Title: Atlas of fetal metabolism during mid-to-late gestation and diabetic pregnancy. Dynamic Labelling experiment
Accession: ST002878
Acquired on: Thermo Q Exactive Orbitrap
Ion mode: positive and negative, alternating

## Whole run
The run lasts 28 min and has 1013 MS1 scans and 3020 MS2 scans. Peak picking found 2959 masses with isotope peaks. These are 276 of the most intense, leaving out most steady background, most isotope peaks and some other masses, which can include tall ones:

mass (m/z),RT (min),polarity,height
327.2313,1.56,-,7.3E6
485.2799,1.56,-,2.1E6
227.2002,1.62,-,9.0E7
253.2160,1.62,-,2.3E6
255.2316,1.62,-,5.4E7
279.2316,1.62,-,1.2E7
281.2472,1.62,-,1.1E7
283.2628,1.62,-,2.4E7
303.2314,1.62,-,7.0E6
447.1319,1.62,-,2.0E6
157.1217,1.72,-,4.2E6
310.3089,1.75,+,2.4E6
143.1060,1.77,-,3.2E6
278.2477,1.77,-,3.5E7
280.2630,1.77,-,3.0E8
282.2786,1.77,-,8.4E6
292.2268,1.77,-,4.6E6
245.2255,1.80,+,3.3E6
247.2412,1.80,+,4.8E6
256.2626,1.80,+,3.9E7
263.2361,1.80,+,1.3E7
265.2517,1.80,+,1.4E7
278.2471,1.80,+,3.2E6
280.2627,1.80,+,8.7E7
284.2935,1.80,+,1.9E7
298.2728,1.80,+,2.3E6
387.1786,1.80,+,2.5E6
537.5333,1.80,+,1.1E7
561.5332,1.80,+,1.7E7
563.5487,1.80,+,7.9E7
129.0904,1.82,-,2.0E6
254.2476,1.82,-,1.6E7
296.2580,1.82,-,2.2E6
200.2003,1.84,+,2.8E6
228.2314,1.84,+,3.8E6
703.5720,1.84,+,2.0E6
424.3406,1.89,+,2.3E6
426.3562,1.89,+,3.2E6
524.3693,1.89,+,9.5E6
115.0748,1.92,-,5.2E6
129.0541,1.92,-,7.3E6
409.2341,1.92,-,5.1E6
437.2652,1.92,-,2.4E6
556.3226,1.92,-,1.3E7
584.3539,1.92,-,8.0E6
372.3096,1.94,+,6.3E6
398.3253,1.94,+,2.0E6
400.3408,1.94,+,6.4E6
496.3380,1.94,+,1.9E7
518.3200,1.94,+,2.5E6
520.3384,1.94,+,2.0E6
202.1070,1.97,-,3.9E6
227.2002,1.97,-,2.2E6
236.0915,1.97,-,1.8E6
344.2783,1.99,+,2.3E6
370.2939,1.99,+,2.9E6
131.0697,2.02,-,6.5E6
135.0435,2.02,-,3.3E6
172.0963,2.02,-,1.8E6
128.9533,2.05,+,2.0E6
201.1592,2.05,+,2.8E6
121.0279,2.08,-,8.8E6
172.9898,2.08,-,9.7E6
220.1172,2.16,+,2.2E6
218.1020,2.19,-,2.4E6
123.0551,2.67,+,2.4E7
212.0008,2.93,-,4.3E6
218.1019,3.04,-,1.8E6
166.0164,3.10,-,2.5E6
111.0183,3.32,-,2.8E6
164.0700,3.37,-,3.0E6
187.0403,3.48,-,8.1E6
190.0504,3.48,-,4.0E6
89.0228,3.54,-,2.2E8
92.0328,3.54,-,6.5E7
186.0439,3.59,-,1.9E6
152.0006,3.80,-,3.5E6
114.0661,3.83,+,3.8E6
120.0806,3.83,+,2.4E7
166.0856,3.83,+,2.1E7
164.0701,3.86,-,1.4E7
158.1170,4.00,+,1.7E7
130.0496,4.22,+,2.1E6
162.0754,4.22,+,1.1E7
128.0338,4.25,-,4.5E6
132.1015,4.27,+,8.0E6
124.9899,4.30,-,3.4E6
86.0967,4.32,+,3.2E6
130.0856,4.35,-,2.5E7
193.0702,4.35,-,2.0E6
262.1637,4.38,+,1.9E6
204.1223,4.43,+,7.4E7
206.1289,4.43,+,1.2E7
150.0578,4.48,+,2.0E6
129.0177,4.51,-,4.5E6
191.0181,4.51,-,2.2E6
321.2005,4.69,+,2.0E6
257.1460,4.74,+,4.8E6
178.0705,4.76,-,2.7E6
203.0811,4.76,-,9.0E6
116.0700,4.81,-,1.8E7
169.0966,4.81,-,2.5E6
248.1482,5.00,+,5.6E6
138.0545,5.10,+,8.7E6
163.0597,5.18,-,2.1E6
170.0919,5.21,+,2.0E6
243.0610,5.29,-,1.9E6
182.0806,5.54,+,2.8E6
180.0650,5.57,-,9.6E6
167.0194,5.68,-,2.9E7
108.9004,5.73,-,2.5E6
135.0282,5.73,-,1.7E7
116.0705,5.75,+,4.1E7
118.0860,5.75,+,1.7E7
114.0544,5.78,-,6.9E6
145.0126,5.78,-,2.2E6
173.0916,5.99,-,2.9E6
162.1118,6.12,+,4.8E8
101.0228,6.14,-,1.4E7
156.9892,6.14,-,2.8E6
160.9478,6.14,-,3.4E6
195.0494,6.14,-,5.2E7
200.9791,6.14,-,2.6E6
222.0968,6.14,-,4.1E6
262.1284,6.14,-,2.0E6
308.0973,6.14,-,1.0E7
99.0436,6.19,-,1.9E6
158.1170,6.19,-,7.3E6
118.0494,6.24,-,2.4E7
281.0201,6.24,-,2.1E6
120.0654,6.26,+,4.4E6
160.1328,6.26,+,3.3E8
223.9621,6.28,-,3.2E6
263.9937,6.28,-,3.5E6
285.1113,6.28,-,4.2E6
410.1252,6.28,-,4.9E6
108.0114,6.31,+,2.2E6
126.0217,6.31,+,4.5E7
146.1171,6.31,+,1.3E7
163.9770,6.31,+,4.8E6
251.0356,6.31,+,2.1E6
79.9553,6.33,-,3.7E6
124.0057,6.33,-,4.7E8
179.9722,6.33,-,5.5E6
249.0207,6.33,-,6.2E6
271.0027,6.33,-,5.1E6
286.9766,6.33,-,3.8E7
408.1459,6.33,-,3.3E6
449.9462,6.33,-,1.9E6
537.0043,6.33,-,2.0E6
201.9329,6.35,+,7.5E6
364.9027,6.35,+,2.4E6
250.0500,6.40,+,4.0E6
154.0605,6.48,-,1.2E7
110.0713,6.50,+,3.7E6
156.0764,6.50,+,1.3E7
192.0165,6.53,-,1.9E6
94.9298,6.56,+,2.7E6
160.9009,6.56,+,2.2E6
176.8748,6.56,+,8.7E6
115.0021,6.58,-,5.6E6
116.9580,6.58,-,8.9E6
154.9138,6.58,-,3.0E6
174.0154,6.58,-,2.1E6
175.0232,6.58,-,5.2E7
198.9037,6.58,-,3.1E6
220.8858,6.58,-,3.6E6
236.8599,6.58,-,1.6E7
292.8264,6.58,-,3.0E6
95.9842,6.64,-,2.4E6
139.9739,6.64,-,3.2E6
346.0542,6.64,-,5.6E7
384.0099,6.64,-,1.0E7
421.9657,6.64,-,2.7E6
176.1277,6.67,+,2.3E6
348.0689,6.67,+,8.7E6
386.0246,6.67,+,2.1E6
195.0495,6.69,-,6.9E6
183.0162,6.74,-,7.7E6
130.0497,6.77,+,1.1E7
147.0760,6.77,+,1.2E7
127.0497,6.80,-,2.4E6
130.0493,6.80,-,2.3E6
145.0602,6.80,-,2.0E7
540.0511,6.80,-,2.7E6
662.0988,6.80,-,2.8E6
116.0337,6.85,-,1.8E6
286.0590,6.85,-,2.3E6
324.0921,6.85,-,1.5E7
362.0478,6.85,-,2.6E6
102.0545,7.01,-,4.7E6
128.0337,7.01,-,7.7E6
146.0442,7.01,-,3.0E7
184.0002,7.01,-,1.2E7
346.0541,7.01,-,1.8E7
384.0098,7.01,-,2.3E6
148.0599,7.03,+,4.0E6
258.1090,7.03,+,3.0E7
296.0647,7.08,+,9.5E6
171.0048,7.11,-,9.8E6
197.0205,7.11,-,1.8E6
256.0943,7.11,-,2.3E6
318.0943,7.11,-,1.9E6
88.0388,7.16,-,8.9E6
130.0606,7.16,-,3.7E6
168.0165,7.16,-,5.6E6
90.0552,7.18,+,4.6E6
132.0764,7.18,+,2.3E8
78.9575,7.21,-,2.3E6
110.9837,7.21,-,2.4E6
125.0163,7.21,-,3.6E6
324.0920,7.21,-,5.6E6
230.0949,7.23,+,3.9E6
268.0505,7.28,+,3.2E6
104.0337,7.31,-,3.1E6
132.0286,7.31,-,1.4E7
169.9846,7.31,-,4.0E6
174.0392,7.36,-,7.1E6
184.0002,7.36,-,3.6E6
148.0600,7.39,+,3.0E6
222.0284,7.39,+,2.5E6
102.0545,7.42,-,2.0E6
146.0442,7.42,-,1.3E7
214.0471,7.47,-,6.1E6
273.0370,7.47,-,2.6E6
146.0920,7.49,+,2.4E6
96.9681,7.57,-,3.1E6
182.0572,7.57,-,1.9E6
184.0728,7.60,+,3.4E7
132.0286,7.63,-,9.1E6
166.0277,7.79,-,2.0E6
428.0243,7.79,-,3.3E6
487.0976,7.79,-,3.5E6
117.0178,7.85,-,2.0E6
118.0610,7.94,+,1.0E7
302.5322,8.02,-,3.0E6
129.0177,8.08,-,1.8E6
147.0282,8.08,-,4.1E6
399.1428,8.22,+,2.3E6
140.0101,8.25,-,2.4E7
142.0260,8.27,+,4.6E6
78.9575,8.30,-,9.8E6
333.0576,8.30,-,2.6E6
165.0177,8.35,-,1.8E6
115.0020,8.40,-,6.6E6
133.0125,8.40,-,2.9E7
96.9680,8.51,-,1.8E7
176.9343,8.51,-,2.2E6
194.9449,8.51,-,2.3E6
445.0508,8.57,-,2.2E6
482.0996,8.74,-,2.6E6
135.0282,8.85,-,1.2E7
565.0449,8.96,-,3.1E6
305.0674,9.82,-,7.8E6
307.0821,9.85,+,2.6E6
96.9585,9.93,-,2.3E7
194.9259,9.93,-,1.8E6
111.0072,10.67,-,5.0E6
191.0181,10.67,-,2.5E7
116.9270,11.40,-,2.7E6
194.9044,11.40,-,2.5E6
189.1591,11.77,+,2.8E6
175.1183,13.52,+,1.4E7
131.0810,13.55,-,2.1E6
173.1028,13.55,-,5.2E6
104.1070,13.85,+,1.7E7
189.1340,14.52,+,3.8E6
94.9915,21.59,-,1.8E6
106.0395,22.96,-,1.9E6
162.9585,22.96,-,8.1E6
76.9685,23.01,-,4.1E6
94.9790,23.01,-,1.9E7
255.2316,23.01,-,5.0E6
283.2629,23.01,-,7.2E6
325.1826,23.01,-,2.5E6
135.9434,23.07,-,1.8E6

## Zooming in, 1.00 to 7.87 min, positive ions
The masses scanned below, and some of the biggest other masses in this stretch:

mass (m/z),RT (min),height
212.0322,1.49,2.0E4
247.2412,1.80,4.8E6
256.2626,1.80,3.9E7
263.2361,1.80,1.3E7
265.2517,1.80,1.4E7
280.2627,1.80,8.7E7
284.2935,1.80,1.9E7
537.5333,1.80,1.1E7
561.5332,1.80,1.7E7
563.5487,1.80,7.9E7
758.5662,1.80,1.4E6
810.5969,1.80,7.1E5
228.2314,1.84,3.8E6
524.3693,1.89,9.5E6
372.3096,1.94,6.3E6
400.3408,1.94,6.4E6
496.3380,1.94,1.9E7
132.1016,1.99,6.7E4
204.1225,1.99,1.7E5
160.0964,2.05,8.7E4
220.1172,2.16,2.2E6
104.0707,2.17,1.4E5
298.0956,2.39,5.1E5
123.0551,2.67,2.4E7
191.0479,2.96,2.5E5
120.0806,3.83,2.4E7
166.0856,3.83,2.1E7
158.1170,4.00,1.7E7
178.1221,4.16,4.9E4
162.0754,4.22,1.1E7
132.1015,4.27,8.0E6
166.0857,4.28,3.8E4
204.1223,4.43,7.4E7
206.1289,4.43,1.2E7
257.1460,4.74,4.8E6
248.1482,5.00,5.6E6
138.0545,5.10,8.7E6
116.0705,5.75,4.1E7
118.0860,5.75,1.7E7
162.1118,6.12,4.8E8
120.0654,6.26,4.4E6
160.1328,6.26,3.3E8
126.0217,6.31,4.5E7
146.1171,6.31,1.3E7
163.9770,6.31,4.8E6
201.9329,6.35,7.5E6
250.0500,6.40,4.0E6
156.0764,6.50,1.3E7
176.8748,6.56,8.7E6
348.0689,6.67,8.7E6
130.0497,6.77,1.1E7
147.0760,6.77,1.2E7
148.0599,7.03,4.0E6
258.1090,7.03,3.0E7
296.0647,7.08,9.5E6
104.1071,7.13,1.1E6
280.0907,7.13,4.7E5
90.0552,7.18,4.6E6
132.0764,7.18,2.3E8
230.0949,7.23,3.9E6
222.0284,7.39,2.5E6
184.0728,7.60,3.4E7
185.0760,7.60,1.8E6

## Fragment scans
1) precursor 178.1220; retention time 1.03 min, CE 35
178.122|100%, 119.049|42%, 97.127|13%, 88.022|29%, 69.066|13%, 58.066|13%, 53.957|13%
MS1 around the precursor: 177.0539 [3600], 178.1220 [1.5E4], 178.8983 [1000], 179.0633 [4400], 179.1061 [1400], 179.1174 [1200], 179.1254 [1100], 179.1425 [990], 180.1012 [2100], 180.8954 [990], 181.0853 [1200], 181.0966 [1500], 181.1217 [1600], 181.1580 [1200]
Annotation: Tentative composition C11H16NO+.

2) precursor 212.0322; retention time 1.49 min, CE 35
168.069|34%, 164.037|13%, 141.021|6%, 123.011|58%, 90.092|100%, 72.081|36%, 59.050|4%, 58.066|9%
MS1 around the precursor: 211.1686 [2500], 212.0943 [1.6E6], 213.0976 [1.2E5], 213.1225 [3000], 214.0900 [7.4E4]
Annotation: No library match. No confident formula. Fragments with one fitting formula: 72.081 C4H10N+, 58.066 C3H8N+. The spectrum may be mixed.

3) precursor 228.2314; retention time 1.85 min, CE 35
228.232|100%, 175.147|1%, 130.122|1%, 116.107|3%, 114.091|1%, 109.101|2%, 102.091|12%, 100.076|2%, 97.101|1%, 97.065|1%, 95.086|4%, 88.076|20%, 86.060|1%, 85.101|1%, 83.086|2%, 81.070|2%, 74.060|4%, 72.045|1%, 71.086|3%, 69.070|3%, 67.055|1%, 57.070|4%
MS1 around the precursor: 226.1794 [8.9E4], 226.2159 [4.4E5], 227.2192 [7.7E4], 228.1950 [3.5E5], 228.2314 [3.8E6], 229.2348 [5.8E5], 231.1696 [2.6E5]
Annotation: [M+H]+ of C14H29NO: Tetradecanamide, CCCCCCCCCCCCCC(N)=O, or an isomer much like it. (p = 0.92). Likely class: Fatty Acyls.
Fragment ions:
  228.232 = precursor
  130.122 = C7H16NO+ (C7H14 lost)
  116.107 = C6H14NO+ (C8H16 lost)
  109.101 = C8H13+
  102.091 = C5H12NO+ (C9H18 lost)
  100.076 = C5H10NO+ (C9H20 lost)
  97.101 = C7H13+ (C7H17NO lost)
  95.086 = C7H11+
  88.076 = C4H10NO+ (C10H20 lost)
  86.060 = C4H8NO+ (C10H22 lost)
  85.101 = C6H13+ (C8H17NO lost)
  83.086 = C6H11+ (C8H19NO lost)
  81.070 = C6H9+
  74.060 = C3H8NO+ (C11H22 lost)
  71.086 = C5H11+ (C9H19NO lost)
  69.070 = C5H9+ (C9H21NO lost)
  67.055 = C5H7+
  57.070 = C4H9+ (C10H21NO lost)

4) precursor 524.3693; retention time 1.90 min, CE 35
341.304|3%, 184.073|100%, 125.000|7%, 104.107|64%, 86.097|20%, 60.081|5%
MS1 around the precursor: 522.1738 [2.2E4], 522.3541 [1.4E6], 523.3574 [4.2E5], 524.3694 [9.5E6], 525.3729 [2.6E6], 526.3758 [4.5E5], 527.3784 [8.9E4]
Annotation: LPC 18:0, C26H54NO7P, [M+H]+; lysophosphatidylcholine by its class-specific fragments.
Fragment ions:
  184.073 = C5H15NO4P+
  125.000 = C2H6O4P+
  104.107 = C5H14NO+
  86.097 = C5H12N+
  60.081 = C3H10N+

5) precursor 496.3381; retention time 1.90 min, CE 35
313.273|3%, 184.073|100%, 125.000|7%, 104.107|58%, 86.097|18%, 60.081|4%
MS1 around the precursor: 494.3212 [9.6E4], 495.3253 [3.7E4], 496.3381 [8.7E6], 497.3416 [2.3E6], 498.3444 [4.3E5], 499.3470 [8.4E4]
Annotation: Lipid: LPC 16:0 (C24H50NO7P, [M+H]+).
Fragment ions:
  184.073 = C5H15NO4P+
  125.000 = C2H6O4P+
  104.107 = C5H14NO+
  86.097 = C5H12N+

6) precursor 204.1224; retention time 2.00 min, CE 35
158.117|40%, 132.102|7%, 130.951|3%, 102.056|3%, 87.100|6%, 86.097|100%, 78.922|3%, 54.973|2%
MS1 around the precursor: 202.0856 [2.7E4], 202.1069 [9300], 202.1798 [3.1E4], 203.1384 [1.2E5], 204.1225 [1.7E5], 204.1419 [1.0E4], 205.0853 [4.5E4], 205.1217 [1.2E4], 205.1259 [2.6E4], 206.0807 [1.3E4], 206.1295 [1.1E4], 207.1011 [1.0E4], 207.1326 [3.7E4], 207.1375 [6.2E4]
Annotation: Composition C9H18NO4+; not identified further. (p = 1.00). Likely class: Carboxylic acids and derivatives.
Fragment ions:
  158.117 = C8H16NO2+ (CH2O2 lost)
  132.102 = C6H14NO2+ (C3H4O2 lost)
  86.097 = C5H12N+ (C4H6O4 lost)

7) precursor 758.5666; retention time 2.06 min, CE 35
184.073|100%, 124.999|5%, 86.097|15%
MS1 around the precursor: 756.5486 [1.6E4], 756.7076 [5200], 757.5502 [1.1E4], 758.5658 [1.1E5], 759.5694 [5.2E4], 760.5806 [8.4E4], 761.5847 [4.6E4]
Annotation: Level 3: PC 34:2 | C42H80NO8P | [M+H]+.
Fragment ions:
  184.073 = C5H15NO4P+
  124.999 = C2H6O4P+
  86.097 = C5H12N+

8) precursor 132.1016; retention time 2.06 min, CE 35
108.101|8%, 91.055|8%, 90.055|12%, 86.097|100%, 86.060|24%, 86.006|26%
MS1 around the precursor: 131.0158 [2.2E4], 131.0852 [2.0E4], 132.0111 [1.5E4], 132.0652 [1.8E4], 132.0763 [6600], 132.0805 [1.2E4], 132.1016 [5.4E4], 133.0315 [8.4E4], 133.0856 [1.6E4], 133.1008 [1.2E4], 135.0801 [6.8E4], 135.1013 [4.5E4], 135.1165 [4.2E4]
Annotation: C6H14NO2+; most likely C6H13NO2 as [M+H]+. No structure assigned. (p = 0.97). Likely class: Carboxylic acids and derivatives.
Chance of each structure for C6H13NO2 [M+H]+:
  Leucine, CC(C)CC(N)C(=O)O: 0.18
  2-(propylamino)propanoic acid, CCCNC(C)C(=O)O: 0.04
  Isoleucine, CCC(C)C(N)C(=O)O: 0.04
  other: 0.74
Fragment ions:
  90.055 = C3H8NO2+ (C3H6 lost)
  86.097 = C5H12N+ (CH2O2 lost)
  86.060 = C4H8NO+ (C2H6O lost)

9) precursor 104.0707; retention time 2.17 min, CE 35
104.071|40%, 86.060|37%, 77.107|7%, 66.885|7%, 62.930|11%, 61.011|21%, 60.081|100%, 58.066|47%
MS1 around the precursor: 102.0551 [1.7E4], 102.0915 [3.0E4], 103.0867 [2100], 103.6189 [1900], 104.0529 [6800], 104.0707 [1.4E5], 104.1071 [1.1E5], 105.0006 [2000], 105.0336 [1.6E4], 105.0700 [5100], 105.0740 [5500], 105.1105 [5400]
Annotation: C4H10NO2+; most likely C4H9NO2 as [M+H]+. No structure assigned. (p = 0.95). Likely class: Carboxylic acids and derivatives.
Chance of each structure for C4H9NO2 [M+H]+:
  gamma-Aminobutyric acid, NCCCC(=O)O: 0.47
  other: 0.53
Fragment ions:
  104.071 = precursor
  86.060 = C4H8NO+ (H2O lost)
  60.081 = C3H10N+ (CO2 lost)
  58.066 = C3H8N+ (CH2O2 lost)

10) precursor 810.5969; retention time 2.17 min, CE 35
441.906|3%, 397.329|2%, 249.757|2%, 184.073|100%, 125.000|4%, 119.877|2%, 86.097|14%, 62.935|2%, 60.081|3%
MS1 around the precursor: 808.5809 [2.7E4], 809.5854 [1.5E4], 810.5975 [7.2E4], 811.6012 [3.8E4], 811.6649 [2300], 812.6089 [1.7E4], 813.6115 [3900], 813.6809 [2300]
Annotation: [M+H]+ of PC 38:4, C46H84NO8P (rule-based lipid annotation).
Fragment ions:
  184.073 = C5H15NO4P+
  125.000 = C2H6O4P+
  86.097 = C5H12N+

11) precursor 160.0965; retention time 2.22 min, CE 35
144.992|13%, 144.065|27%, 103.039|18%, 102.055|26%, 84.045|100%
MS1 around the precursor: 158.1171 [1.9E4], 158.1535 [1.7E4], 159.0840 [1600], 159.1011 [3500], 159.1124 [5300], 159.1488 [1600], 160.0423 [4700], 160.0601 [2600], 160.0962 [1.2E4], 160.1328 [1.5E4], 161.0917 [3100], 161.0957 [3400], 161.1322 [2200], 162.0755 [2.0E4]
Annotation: Composition C7H14NO3+; not identified further. (p = 0.99).
Fragment ions:
  144.065 = C6H10NO3+ (CH4 lost)
  103.039 = C4H7O3+ (C3H7N lost)
  102.055 = C4H8NO2+ (C3H6O lost)
  84.045 = C4H6NO+ (C3H8O2 lost)

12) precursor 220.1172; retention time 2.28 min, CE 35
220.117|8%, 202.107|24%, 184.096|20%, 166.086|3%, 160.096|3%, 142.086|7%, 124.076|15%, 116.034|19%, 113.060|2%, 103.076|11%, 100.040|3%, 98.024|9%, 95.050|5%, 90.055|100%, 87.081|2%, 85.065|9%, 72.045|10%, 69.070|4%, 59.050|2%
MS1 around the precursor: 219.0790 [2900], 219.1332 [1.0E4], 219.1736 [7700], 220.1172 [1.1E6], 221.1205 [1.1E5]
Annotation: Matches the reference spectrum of pantothenic acid. Formula C9H17NO5, ion [M+H]+, structure CC(C)(CO)C(O)C(=O)NCCC(=O)O. (Organooxygen compounds).
Fragment ions:
  220.117 = precursor
  202.107 = C9H16NO4+ (H2O lost)
  184.096 = C9H14NO3+ (2 H2O lost)
  166.086 = C9H12NO2+ (3 H2O lost)
  160.096 = C7H14NO3+ (piece *CNC(=O)C(O)C(C)(C)CO)
  142.086 = C7H12NO2+ (C2H6O3 lost)
  124.076 = C7H10NO+
  116.034 = C4H6NO3+ (piece *C(=O)NCCC(=O)O)
  113.060 = C6H9O2+ (C3H9NO3 lost)
  103.076 = C5H11O2+ (piece *C(O)C(C)(C)CO)
  100.040 = C4H6NO2+ (C5H12O3 lost)
  98.024 = C4H4NO2+
  95.050 = C6H7O+
  90.055 = C3H8NO2+ (C6H10O3 lost)
  87.081 = C5H11O+ (C4H7NO4 lost)
  85.065 = C5H9O+ (C4H9NO4 lost)
  72.045 = C3H6NO+ (C6H12O4 lost)
  69.070 = C5H9+ (C4H9NO5 lost)
  59.050 = C3H7O+ (C6H11NO4 lost)

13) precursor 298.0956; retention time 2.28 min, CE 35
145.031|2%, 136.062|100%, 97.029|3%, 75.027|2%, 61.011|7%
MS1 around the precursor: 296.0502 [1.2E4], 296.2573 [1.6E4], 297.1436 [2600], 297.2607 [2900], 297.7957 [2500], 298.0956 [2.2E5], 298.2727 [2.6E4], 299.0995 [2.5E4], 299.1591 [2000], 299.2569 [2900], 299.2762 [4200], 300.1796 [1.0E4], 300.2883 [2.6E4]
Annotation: C11H15N5O3S, seen as [M+H]+. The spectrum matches 5'-methylthioadenosine, OC1C(CSC)OC(n2cnc3c(N)ncnc32)C1O (MSI level 2). Class: Nucleosides, nucleotides, and analogues / 5-deoxyribonucleosides.
Fragment ions:
  145.031 = C6H9O2S+ (C5H7N5O lost)
  136.062 = C5H6N5+ protonated adenine
  97.029 = C5H5O2+
  75.027 = C3H7S+
  61.011 = C2H5S+

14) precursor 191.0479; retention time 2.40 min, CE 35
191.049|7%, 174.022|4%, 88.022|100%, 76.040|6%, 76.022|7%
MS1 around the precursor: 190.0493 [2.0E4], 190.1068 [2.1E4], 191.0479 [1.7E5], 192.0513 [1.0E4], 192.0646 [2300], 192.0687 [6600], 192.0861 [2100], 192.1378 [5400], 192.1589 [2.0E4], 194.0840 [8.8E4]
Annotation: C6H11N2O3S+; most likely C6H10N2O3S as [M+H]+. No structure assigned. (p = 1.00). Likely class: Carboxylic acids and derivatives.
Chance of each structure for C6H10N2O3S [M+H]+:
  2-[[(4R)-1,3-thiazolidine-4-carbonyl]amino]acetic acid, O=C(O)CNC(=O)C1CSCN1 (in silico): 0.19
  other: 0.81
Fragment ions:
  191.049 = precursor
  174.022 = C6H8NO3S+ (NH3 lost)
  88.022 = C3H6NS+ (C3H5NO3 lost)
  76.040 = C2H6NO2+ (C4H5NOS lost)
  76.022 = C2H6NS+ (C4H5NO3 lost)

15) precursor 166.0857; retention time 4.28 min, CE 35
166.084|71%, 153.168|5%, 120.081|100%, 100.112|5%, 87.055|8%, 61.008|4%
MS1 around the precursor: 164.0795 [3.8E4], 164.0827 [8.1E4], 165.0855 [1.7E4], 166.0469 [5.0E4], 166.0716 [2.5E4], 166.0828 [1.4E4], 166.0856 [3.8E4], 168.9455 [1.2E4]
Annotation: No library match. No confident formula. Precursor loses CH2O2 to 120.081. Fragments with one fitting formula: 120.081 C8H10N+. The spectrum may be mixed.

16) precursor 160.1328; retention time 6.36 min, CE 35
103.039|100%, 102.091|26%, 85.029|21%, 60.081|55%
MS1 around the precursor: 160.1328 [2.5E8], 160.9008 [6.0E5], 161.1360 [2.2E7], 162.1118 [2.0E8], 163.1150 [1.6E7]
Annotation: Composition C8H18NO2+; not identified further. (p = 1.00).
Fragment ions:
  102.091 = C5H12NO+ (C3H6O lost)
  85.029 = C4H5O2+
  60.081 = C3H10N+ (C5H8O2 lost)

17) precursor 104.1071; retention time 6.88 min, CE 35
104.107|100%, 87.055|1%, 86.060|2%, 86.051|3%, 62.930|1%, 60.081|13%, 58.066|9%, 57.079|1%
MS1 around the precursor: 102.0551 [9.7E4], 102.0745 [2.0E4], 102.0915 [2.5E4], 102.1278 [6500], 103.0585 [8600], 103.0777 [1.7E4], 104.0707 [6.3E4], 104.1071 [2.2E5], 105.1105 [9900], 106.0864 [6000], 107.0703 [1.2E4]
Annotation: Composition C5H14NO+; not identified further. (p = 0.92). Likely class: Organonitrogen compounds. May be an in-source fragment.
Fragment ions:
  104.107 = precursor
  60.081 = C3H10N+ (C2H4O lost)
  58.066 = C3H8N+ (C2H6O lost)

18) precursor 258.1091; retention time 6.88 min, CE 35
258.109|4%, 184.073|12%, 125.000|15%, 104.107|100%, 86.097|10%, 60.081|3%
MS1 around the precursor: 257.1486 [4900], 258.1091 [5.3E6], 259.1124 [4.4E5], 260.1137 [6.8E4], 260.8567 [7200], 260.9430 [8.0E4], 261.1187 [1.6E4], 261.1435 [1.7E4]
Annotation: Level 2: Glycero-3-phosphocholine | C8H21NO6P | [M]+ | O(CC(O)CO)P(=O)(O)OCC[N+](C)(C)C. Compound class: Lipids and lipid-like molecules > Glycerophospholipids.
Fragment ions:
  258.109 = precursor
  184.073 = C5H15NO4P+ (C3H6O2 lost)
  125.000 = C2H6O4P+ (C6H15NO2 lost)
  104.107 = C5H14NO+ (C3H7O5P lost)
  86.097 = C5H12N+ (C3H9O6P lost)
  60.081 = C3H10N+ (C5H11O6P lost)

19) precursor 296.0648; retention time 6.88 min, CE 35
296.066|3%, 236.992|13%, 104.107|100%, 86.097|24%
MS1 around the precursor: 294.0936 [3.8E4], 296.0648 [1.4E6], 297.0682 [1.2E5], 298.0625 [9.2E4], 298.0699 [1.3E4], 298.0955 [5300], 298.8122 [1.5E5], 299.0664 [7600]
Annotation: [M+K]+ of C8H20NO6P: Glycero-3-phosphocholine, C[N+](C)(C)CCOP(=O)([O-])OCC(O)CO. (p = 0.95). Likely class: Glycerophospholipids.
Chance of each structure for C8H20NO6P [M+K]+:
  Glycero-3-phosphocholine, C[N+](C)(C)CCOP(=O)([O-])OCC(O)CO: 0.95
  other: 0.05
Fragment ions:
  296.066 = precursor
  236.992 = C5H11KO6P+ (piece *CCOP(=O)([O-])OCC(O)CO)
  104.107 = C5H14NO+ choline
  86.097 = C5H12N+

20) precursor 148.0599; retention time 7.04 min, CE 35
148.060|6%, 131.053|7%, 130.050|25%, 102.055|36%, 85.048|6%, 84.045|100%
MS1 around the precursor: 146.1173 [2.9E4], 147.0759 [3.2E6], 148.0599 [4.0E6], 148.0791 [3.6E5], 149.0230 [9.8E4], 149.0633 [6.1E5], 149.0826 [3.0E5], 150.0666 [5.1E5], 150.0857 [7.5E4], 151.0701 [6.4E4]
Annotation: Putatively glutamic acid (C5H9NO4, [M+H]+): NC(CCC(=O)O)C(=O)O. Compound class: Organic acids and derivatives > Carboxylic acids and derivatives.
Fragment ions:
  148.060 = precursor
  130.050 = C5H8NO3+ (H2O lost)
  102.055 = C4H8NO2+ (CH2O2 lost)
  84.045 = C4H6NO+ (CH2O2 + H2O lost)

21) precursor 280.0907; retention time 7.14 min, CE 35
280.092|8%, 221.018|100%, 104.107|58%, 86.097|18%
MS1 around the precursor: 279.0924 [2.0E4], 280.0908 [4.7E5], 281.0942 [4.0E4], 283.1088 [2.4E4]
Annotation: This mass peaks at the same time as that of scan 19, and together they fit one molecule, C8H20NO6P, as [M+K]+ there and [M+Na]+ here. [M+Na]+ of C8H20NO6P: Glycero-3-phosphocholine, C[N+](C)(C)CCOP(=O)([O-])OCC(O)CO. (p = 0.98). Likely class: Glycerophospholipids.
Chance of each structure for C8H20NO6P [M+Na]+:
  Glycero-3-phosphocholine, C[N+](C)(C)CCOP(=O)([O-])OCC(O)CO: 0.98
  other: 0.02
Fragment ions:
  280.092 = precursor
  221.018 = C5H11NaO6P+ (piece *CCOP(=O)([O-])OCC(O)CO)
  104.107 = C5H14NO+ choline
  86.097 = C5H12N+ (C3H8NaO6P lost)

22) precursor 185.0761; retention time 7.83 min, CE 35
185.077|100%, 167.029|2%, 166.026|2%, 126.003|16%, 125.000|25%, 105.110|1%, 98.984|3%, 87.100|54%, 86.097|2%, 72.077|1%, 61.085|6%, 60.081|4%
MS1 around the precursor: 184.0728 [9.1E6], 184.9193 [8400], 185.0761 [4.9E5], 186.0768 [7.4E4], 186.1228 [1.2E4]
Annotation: Composition C5H15NO4P+; not identified further. What was isolated is the M+1 isotope of that ion.

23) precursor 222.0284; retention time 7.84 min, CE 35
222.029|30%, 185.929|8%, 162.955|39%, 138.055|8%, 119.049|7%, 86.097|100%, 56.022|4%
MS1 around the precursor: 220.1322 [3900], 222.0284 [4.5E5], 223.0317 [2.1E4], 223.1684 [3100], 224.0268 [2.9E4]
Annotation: Tentative composition C5H14KNO4P+. (p = 0.68).
Chance of each structure for C5H14NO4P [M+K]+:
  Phosphocholine, C[N+](C)(C)CCOP(=O)([O-])O: 0.18
  other: 0.82
Fragment ions:
  222.029 = precursor
  162.955 = C2H5KO4P+ (C3H9N lost)
  86.097 = C5H12N+ (H2KO4P lost)

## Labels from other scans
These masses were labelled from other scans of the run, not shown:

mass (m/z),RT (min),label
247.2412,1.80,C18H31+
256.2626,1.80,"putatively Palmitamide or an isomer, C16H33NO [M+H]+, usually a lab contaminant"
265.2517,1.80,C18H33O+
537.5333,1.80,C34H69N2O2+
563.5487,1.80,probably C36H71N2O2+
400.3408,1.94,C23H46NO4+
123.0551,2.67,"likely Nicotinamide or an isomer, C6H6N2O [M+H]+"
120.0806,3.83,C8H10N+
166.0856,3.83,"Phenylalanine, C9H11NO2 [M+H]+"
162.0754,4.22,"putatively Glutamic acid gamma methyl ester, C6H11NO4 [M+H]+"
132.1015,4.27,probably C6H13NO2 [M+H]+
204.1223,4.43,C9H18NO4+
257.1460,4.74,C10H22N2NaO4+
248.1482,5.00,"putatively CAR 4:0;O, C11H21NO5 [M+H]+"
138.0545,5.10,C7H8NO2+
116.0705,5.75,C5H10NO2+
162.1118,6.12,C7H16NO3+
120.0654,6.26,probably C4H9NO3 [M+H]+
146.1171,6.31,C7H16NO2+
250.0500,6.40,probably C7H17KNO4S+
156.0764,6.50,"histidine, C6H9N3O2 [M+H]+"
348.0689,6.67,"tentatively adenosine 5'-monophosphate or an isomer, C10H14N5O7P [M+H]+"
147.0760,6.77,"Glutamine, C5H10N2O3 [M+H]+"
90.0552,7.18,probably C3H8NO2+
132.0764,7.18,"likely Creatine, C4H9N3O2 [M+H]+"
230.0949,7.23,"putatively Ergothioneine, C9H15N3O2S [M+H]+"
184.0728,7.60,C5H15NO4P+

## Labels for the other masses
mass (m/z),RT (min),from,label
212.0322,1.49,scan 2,no label
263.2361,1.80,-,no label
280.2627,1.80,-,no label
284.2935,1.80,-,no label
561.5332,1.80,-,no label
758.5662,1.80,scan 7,"PC 34:2, C42H80NO8P [M+H]+"
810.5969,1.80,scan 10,"PC 38:4, C46H84NO8P [M+H]+"
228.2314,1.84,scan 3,"Tetradecanamide or an isomer, C14H29NO [M+H]+, usually a lab contaminant"
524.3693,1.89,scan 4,"LPC 18:0, C26H54NO7P [M+H]+"
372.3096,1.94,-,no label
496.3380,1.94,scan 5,"LPC 16:0, C24H50NO7P [M+H]+"
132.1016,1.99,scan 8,probably C6H13NO2 [M+H]+
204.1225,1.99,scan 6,C9H18NO4+
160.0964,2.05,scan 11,C7H14NO3+
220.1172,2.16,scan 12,"putatively pantothenic acid, C9H17NO5 [M+H]+"
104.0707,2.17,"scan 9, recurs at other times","probably C4H9NO2 [M+H]+ (perhaps background, or a peak's tail)"
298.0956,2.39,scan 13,"putatively 5'-methylthioadenosine, C11H15N5O3S [M+H]+"
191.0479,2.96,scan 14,probably C6H10N2O3S [M+H]+
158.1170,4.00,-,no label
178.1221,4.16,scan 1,tentatively C11H16NO+
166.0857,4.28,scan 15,no label
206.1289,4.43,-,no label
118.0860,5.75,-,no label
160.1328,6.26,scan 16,C8H18NO2+
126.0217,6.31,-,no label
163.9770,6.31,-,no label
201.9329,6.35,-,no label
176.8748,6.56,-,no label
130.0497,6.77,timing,probably [M+H-NH3]+ of the molecule that gives 147.0760 (Glutamine)
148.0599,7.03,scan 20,"putatively glutamic acid, C5H9NO4 [M+H]+"
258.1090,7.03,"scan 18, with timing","putatively Glycero-3-phosphocholine, C8H21NO6P [M]+, though it may just be [M+H]+ of the molecule that gives 296.0647 (Glycero-3-phosphocholine)"
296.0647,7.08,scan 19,"Glycero-3-phosphocholine, C8H20NO6P [M+K]+"
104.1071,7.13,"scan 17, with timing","C5H14NO+, probably an in-source fragment of the molecule that gives 296.0647 (Glycero-3-phosphocholine)"
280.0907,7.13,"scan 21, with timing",probably [M+Na]+ of the molecule that gives 296.0647 (Glycero-3-phosphocholine)
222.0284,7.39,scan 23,tentatively C5H14KNO4P+
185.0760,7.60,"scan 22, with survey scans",probably an isotope peak of 184.0728

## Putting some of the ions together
- At 6.77 min, 2 masses probably come from one molecule, Glutamine (C5H10N2O3): 147.0760 [M+H]+ and 130.0497 [M+H-NH3]+.
- At 7.08 min, 3 masses probably come from one molecule, Glycero-3-phosphocholine (C8H20NO6P): 296.0647 [M+K]+, 280.0907 [M+Na]+ and 104.1071 fragment.